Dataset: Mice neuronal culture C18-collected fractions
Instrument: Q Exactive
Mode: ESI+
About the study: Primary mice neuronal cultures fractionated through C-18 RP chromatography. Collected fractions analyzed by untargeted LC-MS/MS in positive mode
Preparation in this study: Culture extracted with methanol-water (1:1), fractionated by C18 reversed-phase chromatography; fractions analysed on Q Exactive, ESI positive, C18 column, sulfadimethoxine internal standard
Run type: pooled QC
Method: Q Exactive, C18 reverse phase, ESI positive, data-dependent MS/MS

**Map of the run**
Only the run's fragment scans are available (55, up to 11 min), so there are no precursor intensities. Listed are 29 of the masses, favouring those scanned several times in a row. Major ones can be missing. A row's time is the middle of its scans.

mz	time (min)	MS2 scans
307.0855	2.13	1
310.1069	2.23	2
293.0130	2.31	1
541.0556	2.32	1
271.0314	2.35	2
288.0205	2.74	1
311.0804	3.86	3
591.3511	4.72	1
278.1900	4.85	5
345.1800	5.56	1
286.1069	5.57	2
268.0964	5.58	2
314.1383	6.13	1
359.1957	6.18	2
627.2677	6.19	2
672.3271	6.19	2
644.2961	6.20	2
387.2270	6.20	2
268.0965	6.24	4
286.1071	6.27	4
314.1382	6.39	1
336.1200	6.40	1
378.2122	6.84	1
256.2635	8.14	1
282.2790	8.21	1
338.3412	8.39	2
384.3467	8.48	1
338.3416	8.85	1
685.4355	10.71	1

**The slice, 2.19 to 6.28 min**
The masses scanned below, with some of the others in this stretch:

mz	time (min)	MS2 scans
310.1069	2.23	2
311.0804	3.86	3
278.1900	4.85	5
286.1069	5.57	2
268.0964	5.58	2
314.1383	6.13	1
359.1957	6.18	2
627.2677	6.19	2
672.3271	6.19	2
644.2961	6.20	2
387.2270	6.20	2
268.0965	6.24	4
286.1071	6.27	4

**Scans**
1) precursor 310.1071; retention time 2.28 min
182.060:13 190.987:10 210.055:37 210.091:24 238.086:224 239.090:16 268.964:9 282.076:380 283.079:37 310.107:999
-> Ion formula probably C18H16NO4+.
Peak assignments:
  210.055 = C13H8NO2+
  210.091 = C14H12NO+
  238.086 = C15H12NO2+ loss of C3H4O2
  282.076 = C16H12NO4+ loss of C2H4
  310.107 = precursor

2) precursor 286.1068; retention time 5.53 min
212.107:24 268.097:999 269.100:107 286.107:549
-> Ion C16H16NO4+, likely [M+H]+ of C16H15NO4; structure open. Class: Coumarins and derivatives.
Peak assignments:
  268.097 = C16H14NO3+ loss of H2O
  286.107 = precursor
Ranked candidates for C16H15NO4 [M+H]+:
  Coumarin 343, O=C(O)c1cc2cc3c4c(c2oc1=O)CCCN4CCC3 0.54
  something else 0.46

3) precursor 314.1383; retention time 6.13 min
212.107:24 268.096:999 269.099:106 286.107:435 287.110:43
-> The ion is C18H20NO4+. Class: Coumarins and derivatives.
Peak assignments:
  268.096 = C16H14NO3+ loss of C2H6O
  286.107 = C16H16NO4+ loss of C2H4

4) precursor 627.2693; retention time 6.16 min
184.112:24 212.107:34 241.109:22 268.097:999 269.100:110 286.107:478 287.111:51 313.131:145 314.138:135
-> The ion is C36H39N2O8+. Class: Coumarins and derivatives.
Peak assignments:
  268.097 = C16H14NO3+
  286.107 = C16H16NO4+
  313.131 = C18H19NO4+•
  314.138 = C18H20NO4+

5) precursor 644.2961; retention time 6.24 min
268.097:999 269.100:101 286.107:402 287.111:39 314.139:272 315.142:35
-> [2M+NH4]+ of C18H19NO4, probably Coumarin 314, CCOC(=O)c1cc2cc3c4c(c2oc1=O)CCCN4CCC3. Another ion of the same compound would help confirm this.
Peak assignments:
  268.097 = C16H14NO3+ from *C(=O)c1cc2cc3c4c(c2oc1=O)CCCN4CCC3
  286.107 = C16H16NO4+ from *OC(=O)c1cc2cc3c4c(c2oc1=O)CCCN4CCC3
  314.139 = C18H20NO4+

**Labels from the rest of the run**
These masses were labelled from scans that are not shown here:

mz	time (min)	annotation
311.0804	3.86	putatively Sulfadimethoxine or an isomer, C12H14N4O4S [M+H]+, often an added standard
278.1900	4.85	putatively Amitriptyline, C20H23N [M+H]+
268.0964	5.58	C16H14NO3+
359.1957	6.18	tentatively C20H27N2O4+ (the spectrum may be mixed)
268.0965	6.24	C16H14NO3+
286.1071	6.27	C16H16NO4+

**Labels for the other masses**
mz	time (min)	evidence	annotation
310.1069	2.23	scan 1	tentatively C18H16NO4+
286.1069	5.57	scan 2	probably C16H15NO4 [M+H]+
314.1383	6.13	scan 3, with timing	probably [M+H]+ of the molecule that gives 644.2961 (likely Coumarin 314), usually a lab contaminant
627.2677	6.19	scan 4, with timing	probably [2M+H]+ of the molecule that gives 644.2961 (likely Coumarin 314), usually a lab contaminant
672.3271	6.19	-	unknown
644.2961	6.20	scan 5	likely Coumarin 314, C18H19NO4 [2M+NH4]+, usually a lab contaminant
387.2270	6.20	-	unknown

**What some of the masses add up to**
- At 6.20 min, 3 masses probably come from one molecule, likely Coumarin 314 (C18H19NO4), usually a lab contaminant: 644.2961 [2M+NH4]+, 314.1383 [M+H]+ and 627.2677 [2M+H]+.